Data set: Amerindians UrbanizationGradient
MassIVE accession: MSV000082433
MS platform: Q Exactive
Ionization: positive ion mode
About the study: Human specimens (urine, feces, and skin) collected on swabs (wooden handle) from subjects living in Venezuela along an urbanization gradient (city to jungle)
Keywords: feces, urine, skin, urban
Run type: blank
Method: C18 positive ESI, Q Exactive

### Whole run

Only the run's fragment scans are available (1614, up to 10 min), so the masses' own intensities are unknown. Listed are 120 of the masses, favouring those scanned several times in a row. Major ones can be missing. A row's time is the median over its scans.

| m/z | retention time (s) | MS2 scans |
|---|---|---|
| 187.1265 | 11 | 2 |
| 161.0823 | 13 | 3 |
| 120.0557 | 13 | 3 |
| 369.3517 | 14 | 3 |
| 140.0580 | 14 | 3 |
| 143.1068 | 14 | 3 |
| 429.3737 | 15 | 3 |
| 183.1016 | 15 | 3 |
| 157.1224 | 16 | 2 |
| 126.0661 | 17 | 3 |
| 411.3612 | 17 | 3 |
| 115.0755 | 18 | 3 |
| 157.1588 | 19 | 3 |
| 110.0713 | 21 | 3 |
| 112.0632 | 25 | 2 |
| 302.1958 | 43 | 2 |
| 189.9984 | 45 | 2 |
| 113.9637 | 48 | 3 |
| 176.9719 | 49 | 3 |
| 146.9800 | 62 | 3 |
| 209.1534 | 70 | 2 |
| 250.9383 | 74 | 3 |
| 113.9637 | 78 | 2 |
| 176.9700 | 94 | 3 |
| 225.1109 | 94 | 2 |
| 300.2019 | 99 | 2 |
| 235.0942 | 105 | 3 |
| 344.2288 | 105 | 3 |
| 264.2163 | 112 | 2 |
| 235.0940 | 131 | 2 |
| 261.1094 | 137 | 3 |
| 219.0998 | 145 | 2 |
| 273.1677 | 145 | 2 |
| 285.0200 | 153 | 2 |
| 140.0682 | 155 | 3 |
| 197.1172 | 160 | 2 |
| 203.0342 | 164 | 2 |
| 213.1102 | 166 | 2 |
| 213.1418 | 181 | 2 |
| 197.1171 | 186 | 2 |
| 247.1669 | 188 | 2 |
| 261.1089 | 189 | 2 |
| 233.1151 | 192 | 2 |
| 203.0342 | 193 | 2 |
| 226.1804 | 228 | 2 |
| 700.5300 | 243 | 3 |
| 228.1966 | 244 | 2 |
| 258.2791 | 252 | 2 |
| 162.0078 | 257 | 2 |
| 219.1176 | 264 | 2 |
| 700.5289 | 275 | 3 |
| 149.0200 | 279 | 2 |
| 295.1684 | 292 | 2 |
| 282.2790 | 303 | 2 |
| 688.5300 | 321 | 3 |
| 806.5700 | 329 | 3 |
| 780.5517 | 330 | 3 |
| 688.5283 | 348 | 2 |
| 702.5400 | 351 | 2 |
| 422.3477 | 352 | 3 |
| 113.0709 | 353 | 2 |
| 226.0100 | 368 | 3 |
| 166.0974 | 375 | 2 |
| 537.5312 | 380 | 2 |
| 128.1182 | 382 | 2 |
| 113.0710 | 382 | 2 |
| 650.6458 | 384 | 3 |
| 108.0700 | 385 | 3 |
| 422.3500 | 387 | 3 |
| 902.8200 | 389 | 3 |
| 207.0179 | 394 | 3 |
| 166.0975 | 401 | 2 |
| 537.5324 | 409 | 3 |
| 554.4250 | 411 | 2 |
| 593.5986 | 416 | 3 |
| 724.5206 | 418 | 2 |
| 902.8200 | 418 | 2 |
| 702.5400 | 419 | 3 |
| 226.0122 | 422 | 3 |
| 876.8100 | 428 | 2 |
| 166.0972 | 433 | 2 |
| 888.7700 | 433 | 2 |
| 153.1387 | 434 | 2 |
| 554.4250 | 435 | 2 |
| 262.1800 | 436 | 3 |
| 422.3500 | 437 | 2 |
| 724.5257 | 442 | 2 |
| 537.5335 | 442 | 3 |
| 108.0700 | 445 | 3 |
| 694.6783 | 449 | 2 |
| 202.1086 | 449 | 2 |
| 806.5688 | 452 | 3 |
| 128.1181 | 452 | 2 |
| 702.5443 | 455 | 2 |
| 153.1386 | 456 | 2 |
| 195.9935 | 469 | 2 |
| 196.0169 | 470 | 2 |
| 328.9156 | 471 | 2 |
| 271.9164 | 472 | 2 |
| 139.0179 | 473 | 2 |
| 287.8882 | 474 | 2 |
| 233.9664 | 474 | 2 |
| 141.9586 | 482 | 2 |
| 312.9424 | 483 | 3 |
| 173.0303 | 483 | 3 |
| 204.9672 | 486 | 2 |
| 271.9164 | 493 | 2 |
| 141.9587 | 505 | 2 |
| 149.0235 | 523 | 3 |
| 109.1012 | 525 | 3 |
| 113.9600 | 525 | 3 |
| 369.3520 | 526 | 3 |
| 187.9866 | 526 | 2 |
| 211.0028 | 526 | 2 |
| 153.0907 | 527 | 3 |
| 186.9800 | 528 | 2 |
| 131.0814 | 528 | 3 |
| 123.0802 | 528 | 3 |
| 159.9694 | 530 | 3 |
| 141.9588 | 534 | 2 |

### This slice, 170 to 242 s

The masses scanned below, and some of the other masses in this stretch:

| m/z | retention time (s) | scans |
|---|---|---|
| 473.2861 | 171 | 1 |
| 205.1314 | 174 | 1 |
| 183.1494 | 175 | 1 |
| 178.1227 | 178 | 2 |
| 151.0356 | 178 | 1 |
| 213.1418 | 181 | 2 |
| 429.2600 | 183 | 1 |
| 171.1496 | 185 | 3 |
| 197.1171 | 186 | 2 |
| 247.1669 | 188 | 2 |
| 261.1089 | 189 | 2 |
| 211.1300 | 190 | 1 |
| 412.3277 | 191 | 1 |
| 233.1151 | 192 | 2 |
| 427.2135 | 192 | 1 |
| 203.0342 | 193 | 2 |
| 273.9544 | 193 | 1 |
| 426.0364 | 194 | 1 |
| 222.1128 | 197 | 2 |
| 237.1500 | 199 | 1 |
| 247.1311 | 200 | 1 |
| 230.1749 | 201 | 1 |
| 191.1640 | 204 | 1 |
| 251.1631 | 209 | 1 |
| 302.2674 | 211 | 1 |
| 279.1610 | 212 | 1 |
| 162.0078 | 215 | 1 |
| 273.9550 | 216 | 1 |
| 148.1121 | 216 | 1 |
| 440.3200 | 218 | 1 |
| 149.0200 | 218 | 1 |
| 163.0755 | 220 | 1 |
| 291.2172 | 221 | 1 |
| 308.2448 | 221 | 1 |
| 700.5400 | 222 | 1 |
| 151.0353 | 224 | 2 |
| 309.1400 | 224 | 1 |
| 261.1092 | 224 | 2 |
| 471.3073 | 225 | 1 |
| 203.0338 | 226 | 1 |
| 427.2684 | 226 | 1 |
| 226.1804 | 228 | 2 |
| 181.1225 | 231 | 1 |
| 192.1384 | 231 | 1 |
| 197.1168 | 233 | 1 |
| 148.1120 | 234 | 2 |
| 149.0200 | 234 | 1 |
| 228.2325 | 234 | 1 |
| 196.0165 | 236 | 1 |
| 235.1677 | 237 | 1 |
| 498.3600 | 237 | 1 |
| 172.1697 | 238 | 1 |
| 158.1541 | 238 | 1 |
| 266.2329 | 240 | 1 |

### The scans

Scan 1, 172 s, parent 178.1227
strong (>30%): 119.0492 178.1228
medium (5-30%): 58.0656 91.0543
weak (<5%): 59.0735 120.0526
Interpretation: The ion is C11H16NO+. Likely class: Benzene and substituted derivatives.
Assigned peaks:
m/z 178.1228 precursor
m/z 119.0492 C8H7O+ (C3H9N lost)
m/z 91.0543 C7H7+ (C4H9NO lost)
m/z 58.0656 C3H8N+

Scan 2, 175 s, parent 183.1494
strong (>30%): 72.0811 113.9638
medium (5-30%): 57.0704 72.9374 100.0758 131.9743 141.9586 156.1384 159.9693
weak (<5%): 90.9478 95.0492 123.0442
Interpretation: Ion C10H19N2O+, likely [M+H]+ of C10H18N2O; structure open.
Assigned peaks:
m/z 156.1384 C9H18NO+ (HCN lost)
m/z 100.0758 C5H10NO+ (C5H9N lost)
m/z 72.0811 C4H10N+
m/z 57.0704 C4H9+

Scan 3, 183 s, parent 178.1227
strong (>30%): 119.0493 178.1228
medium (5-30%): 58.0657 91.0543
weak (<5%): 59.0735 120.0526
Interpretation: The ion is C11H16NO+. Likely class: Benzene and substituted derivatives.
Candidates for C11H16NO [M]+, with the chance of each:
31% (3-formylphenyl)methyl-trimethylazanium, C[N+](C)(C)Cc1cccc(C=O)c1
27% (2-formylphenyl)methyl-trimethylazanium, C[N+](C)(C)Cc1ccccc1C=O
16% trimethyl(phenacyl)azanium, C[N+](C)(C)CC(=O)c1ccccc1
4% (4-formylphenyl)methyl-trimethylazanium, C[N+](C)(C)Cc1ccc(C=O)cc1
22% none of these
Assigned peaks:
m/z 178.1228 precursor
m/z 119.0493 C8H7O+ (C3H9N lost)
m/z 91.0543 C7H7+ (C4H9NO lost)
m/z 58.0657 C3H8N+

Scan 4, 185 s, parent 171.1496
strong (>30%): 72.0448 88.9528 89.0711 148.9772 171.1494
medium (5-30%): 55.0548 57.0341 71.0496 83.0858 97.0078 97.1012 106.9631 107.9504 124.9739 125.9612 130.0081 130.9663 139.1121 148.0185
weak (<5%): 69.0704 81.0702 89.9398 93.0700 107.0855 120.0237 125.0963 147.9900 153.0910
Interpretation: The ion is C9H19N2O+.
Candidates for C9H18N2O [M+H]+, with the chance of each:
37% 3-Cyclohexyl-1,1-dimethylurea, CN(C)C(=O)NC1CCCCC1
63% none of these
Assigned peaks:
m/z 171.1494 precursor
m/z 107.0855 C8H11+
m/z 97.1012 C7H13+ (C2H6N2O lost)
m/z 93.0700 C7H9+
m/z 89.0711 C3H9N2O+ (C6H10 lost)
m/z 83.0858 C6H11+ (C3H8N2O lost)
m/z 72.0448 C3H6NO+ (C6H13N lost)
m/z 71.0496 C4H7O+
m/z 69.0704 C5H9+
m/z 57.0341 C3H5O+
m/z 55.0548 C4H7+

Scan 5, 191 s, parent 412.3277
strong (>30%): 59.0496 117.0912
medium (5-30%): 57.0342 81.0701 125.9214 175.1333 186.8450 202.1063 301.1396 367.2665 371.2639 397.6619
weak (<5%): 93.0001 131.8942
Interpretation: Ion C20H46NO7+, likely [M+NH4]+ of C20H42O7; structure open. Likely class: Organooxygen compounds.
Candidates for C20H42O7 [M+NH4]+, with the chance of each:
24% CCOC(C)COC(C)COC(C)COC(C)COC(C)COC(C)CO
20% CCOCC(C)OCC(C)OCC(C)OCC(C)OCC(C)OCC(C)O
56% none of these
Assigned peaks:
m/z 175.1333 C9H19O3+
m/z 117.0912 C6H13O2+
m/z 81.0701 C6H9+
m/z 59.0496 C3H7O+
m/z 57.0342 C3H5O+

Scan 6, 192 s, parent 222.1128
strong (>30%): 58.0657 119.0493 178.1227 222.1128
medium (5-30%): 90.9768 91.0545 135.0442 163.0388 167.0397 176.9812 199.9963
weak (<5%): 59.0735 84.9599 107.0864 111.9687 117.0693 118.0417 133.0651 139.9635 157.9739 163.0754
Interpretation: The ion is C12H16NO3+.
Candidates for C12H16NO3 [M]+, with the chance of each:
10% C[N+](C)(C)CC(=O)c1ccc(C(=O)O)cc1 (in silico)
10% C[N+](C)(C)C(C(=O)O)C(=O)c1ccccc1 (in silico)
80% none of these
Assigned peaks:
m/z 222.1128 precursor
m/z 178.1227 C11H16NO+ (CO2 lost)
m/z 163.0754 C10H11O2+ (C2H5NO lost)
m/z 163.0388 C9H7O3+ (C3H9N lost)
m/z 135.0442 C8H7O2+ (C4H9NO lost)
m/z 133.0651 C9H9O+ (C3H7NO2 lost)
m/z 119.0493 C8H7O+
m/z 117.0693 C9H9+
m/z 107.0864 C8H11+
m/z 91.0545 C7H7+
m/z 58.0657 C3H8N+

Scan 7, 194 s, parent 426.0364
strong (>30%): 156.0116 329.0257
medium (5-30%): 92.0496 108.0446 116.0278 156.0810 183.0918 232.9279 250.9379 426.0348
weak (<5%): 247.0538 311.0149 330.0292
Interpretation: Ion C15H16N5O4S3+, likely [M+H]+ of C15H15N5O4S3; structure open. Likely class: Benzene and substituted derivatives.
Candidates for C15H15N5O4S3 [M+H]+, with the chance of each:
22% Cc1nnc(NS(=O)(=O)c2ccc(NS(=O)(=O)c3ccc(N)cc3)cc2)s1 (in silico)
78% none of these
Assigned peaks:
m/z 426.0348 precursor
m/z 329.0257 C10H11N5O4S2+•
m/z 247.0538 C12H11N2O2S+
m/z 156.0810 C11H10N+
m/z 156.0116 C6H6NO2S+
m/z 116.0278 C3H6N3S+
m/z 108.0446 C6H6NO+
m/z 92.0496 C6H6N+

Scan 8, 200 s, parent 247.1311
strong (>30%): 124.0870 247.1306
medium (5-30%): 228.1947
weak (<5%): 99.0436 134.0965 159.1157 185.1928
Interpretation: The ion is C13H20NaO3+. Another ion of the same compound would help confirm this.

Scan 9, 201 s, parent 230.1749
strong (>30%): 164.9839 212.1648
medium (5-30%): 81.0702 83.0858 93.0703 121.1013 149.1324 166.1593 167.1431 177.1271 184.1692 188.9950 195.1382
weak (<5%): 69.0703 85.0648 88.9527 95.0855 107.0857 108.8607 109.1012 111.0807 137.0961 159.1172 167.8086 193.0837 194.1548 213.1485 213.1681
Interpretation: Ion C12H24NO3+, likely [M+H]+ of C12H23NO3; structure open.
Candidates for C12H23NO3 [M+H]+, with the chance of each:
21% 12-amino-12-oxododecanoic acid, NC(=O)CCCCCCCCCCC(=O)O (in silico)
79% none of these
Assigned peaks:
m/z 212.1648 C12H22NO2+ (H2O lost)
m/z 195.1382 C12H19O2+ (H2O + NH3 lost)
m/z 194.1548 C12H20NO+ (2 H2O lost)
m/z 184.1692 C11H22NO+ (CH2O2 lost)
m/z 177.1271 C12H17O+ (2 H2O + NH3 lost)
m/z 167.1431 C11H19O+ (CH5NO2 lost)
m/z 166.1593 C11H20N+ (CH2O2 + H2O lost)
m/z 159.1172 C12H15+
m/z 149.1324 C11H17+
m/z 121.1013 C9H13+
m/z 111.0807 C7H11O+
m/z 109.1012 C8H13+
m/z 107.0857 C8H11+
m/z 93.0703 C7H9+
m/z 85.0648 C5H9O+
m/z 83.0858 C6H11+
m/z 81.0702 C6H9+
m/z 69.0703 C5H9+

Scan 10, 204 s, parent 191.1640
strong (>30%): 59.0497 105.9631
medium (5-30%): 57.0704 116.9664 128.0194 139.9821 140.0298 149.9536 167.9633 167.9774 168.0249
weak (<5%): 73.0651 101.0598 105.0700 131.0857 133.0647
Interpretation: Ion C10H23O3+, likely [M+H]+ of C10H22O3; structure open. Likely class: Organooxygen compounds.
Candidates for C10H22O3 [M+H]+, with the chance of each:
21% 1-(1-butoxypropan-2-yloxy)propan-2-ol, CCCCOCC(C)OCC(C)O
5% 3-(3-butoxypropoxy)propan-1-ol, CCCCOCCCOCCCO (in silico)
4% 2-(2-butoxypropoxy)propan-1-ol, CCCCOC(C)COC(C)CO
70% none of these
Assigned peaks:
m/z 73.0651 C4H9O+
m/z 59.0497 C3H7O+
m/z 57.0704 C4H9+

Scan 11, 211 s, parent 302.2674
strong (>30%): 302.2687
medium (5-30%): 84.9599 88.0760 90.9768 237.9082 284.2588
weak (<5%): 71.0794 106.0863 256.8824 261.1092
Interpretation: Small ions: 106.0863 C4H12NO2+, 88.0760 C4H10NO+. Formula: undetermined. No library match.

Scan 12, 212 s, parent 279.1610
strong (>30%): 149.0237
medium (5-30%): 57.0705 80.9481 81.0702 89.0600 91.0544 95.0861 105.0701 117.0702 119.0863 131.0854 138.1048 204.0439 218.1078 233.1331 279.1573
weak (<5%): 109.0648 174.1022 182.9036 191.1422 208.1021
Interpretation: Ion C16H23O4+, likely [M+H]+ of C16H22O4; structure open.
Candidates for C16H22O4 [M+H]+, with the chance of each:
22% Dibutyl phthalate, CCCCOC(=O)c1ccccc1C(=O)OCCCC
10% O=C1CCC2(CC1)OOC1(O2)C2CC3CC(C2)CC1C3
5% Diisobutyl phthalate, CC(C)COC(=O)c1ccccc1C(=O)OCC(C)C
63% none of these
Assigned peaks:
m/z 279.1573 precursor
m/z 149.0237 C8H5O3+
m/z 131.0854 C10H11+
m/z 119.0863 C9H11+
m/z 117.0702 C9H9+
m/z 109.0648 C7H9O+
m/z 105.0701 C8H9+
m/z 95.0861 C7H11+
m/z 91.0544 C7H7+
m/z 81.0702 C6H9+
m/z 57.0705 C4H9+

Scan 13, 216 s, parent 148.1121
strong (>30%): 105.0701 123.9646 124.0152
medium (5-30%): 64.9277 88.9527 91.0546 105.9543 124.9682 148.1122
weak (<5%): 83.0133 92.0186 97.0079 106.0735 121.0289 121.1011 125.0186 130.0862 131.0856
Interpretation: The ion is C10H14N+. Much of the strong signal is not assigned to this ion.

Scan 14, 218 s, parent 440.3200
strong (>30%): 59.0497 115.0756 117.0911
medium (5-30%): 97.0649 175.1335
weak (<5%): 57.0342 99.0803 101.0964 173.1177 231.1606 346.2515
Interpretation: Ion C21H46NO8+, likely [M+NH4]+ of C21H42O8; structure open. Likely class: Organooxygen compounds.
Candidates for C21H42O8 [M+NH4]+, with the chance of each:
10% CC(O)COC(C)COC(C)COC(C)COC(C)COC(C)COCC1CO1 (in silico)
3% CC(=O)COC(C)COC(C)COC(C)COC(C)COC(C)COC(C)CO (in silico)
87% none of these
Assigned peaks:
m/z 175.1335 C9H19O3+
m/z 117.0911 C6H13O2+
m/z 115.0756 C6H11O2+
m/z 97.0649 C6H9O+
m/z 59.0497 C3H7O+
m/z 57.0342 C3H5O+

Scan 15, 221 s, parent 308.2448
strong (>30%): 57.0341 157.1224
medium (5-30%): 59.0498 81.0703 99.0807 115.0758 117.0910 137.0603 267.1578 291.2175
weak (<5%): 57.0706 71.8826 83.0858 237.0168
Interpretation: Ion C15H34NO5+, likely [M+NH4]+ of C15H30O5; structure open.
Candidates for C15H30O5 [M+NH4]+, with the chance of each:
44% C=CCOCC(C)OCC(C)OCC(C)OCC(C)O
9% 2-[2-[2-(2-prop-2-enoxypropoxy)propoxy]propoxy]propan-1-ol, C=CCOC(C)COC(C)COC(C)COC(C)CO
3% CC1COC(C)COC(C)COC(C)COC(C)CO1 (in silico)
44% none of these
Assigned peaks:
m/z 291.2175 C15H31O5+ (NH3 lost)
m/z 157.1224 C9H17O2+
m/z 137.0603 C8H9O2+
m/z 117.0910 C6H13O2+
m/z 115.0758 C6H11O2+
m/z 99.0807 C6H11O+
m/z 83.0858 C6H11+
m/z 81.0703 C6H9+
m/z 59.0498 C3H7O+
m/z 57.0341 C3H5O+

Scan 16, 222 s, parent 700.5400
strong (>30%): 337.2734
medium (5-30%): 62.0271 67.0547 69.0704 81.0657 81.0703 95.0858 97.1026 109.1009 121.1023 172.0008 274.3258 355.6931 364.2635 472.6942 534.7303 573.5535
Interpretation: Small ions: 109.1009 C8H13+, 95.0858 C7H11+, 81.0703 C6H9+, 69.0704 C5H9+, 67.0547 C5H7+. Formula: undetermined. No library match.

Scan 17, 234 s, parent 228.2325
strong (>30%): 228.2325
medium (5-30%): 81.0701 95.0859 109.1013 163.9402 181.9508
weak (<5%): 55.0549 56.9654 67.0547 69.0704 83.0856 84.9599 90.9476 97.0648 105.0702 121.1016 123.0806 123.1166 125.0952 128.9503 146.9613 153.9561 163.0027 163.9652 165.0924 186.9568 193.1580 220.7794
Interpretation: The ion is C14H30NO+. A better scan would help confirm this.

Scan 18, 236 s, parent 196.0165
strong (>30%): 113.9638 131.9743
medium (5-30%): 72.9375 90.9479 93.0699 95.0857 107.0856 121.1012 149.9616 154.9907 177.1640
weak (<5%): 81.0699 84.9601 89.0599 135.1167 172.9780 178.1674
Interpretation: Likely inorganic or metal-containing ion.

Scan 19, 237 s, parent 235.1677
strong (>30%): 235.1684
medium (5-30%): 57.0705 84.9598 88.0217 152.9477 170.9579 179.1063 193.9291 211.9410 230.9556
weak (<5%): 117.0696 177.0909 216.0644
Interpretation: Losses from the precursor: C4H8 to 179.1063. Small ions: 117.0696 C9H9+, 57.0705 C4H9+. Formula: undetermined. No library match.

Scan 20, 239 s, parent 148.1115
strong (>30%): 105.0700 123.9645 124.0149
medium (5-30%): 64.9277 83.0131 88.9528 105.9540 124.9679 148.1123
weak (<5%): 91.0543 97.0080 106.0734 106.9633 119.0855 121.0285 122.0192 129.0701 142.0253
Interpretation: Tentative composition C10H14N+. This spectrum alone may not be enough to confirm it. Much of the strong signal is not assigned to this ion.

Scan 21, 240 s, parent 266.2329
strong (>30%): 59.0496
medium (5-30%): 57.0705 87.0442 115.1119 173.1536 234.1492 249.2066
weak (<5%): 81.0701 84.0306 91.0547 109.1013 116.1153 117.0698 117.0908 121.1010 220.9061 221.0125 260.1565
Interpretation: Tentatively Tri(propylene glycol) butyl ether, CCCCOCC(C)OCC(C)OCC(C)O or a related isomer (C13H28O4, [M+NH4]+).
Candidates for C13H28O4 [M+NH4]+, with the chance of each:
36% Tri(propylene glycol) butyl ether, CCCCOCC(C)OCC(C)OCC(C)O
14% 3-[3-(3-butoxypropoxy)propoxy]propan-1-ol, CCCCOCCCOCCCOCCCO
50% none of these
Assigned peaks:
m/z 249.2066 C13H29O4+ (NH3 lost)
m/z 173.1536 C10H21O2+
m/z 117.0908 C6H13O2+
m/z 115.1119 C7H15O+
m/z 87.0442 C4H7O2+
m/z 81.0701 C6H9+
m/z 59.0496 C3H7O+
m/z 57.0705 C4H9+

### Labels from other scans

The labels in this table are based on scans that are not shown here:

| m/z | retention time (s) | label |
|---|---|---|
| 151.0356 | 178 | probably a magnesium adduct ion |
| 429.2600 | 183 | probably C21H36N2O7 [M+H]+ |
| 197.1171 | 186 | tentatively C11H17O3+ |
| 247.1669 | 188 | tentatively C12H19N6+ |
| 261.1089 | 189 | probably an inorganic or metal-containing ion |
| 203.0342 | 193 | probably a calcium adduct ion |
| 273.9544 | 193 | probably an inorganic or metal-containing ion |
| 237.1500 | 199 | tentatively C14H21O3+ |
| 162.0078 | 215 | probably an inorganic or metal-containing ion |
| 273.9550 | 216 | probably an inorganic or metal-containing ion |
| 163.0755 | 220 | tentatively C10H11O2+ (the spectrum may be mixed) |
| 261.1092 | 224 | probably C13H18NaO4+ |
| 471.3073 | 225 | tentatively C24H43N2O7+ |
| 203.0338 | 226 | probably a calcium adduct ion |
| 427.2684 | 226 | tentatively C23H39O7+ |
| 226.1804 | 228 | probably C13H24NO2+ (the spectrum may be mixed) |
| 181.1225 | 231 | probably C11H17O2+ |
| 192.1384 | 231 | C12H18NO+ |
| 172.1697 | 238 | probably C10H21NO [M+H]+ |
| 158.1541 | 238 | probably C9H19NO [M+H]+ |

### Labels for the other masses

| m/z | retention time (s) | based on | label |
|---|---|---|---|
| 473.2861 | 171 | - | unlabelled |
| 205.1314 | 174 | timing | probably [M+Na]+ of the molecule that gives 183.1494 (C10H18N2O) |
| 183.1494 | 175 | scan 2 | probably C10H18N2O [M+H]+ |
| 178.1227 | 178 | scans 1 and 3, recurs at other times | C11H16NO+ (perhaps background, or a peak's tail) |
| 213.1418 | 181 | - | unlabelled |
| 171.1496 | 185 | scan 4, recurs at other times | C9H19N2O+ (perhaps background, or a peak's tail) |
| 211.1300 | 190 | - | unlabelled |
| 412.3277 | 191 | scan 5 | probably C20H42O7 [M+NH4]+ |
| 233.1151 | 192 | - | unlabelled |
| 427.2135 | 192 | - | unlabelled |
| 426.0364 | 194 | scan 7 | probably C15H15N5O4S3 [M+H]+ |
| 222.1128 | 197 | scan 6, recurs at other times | C12H16NO3+ (perhaps background, or a peak's tail) |
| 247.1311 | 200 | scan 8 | probably C13H20NaO3+ |
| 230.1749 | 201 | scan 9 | probably C12H23NO3 [M+H]+ |
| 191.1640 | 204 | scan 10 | probably C10H22O3 [M+H]+ |
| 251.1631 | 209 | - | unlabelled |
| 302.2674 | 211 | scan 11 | unlabelled |
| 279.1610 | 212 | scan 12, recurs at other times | probably C16H22O4 [M+H]+ (perhaps background, or a peak's tail) |
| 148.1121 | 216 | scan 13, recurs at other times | probably C10H14N+ (the spectrum may be mixed) (perhaps background, or a peak's tail) |
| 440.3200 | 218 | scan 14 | probably C21H42O8 [M+NH4]+ |
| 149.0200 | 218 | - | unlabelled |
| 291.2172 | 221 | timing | probably [M+H]+ of the molecule that gives 308.2448 (C15H30O5) |
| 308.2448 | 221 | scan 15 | probably C15H30O5 [M+NH4]+ |
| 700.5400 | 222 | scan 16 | unlabelled |
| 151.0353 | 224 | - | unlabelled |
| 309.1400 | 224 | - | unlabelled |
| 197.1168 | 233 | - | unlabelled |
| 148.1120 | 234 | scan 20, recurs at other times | tentatively C10H14N+ (the spectrum may be mixed) (perhaps background, or a peak's tail) |
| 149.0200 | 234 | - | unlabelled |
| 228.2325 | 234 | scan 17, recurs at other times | probably C14H30NO+ (perhaps background, or a peak's tail) |
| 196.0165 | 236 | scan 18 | probably an inorganic or metal-containing ion |
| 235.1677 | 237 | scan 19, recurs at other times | unlabelled (perhaps background, or a peak's tail) |
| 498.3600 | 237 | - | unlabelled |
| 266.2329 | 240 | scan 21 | tentatively Tri(propylene glycol) butyl ether or an isomer, C13H28O4 [M+NH4]+, usually a lab contaminant |

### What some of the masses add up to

- At 175 s, 2 masses probably come from one molecule, C10H18N2O: 183.1494 [M+H]+ and 205.1314 [M+Na]+.
- At 221 s, 2 masses probably come from one molecule, C15H30O5: 308.2448 [M+NH4]+ and 291.2172 [M+H]+.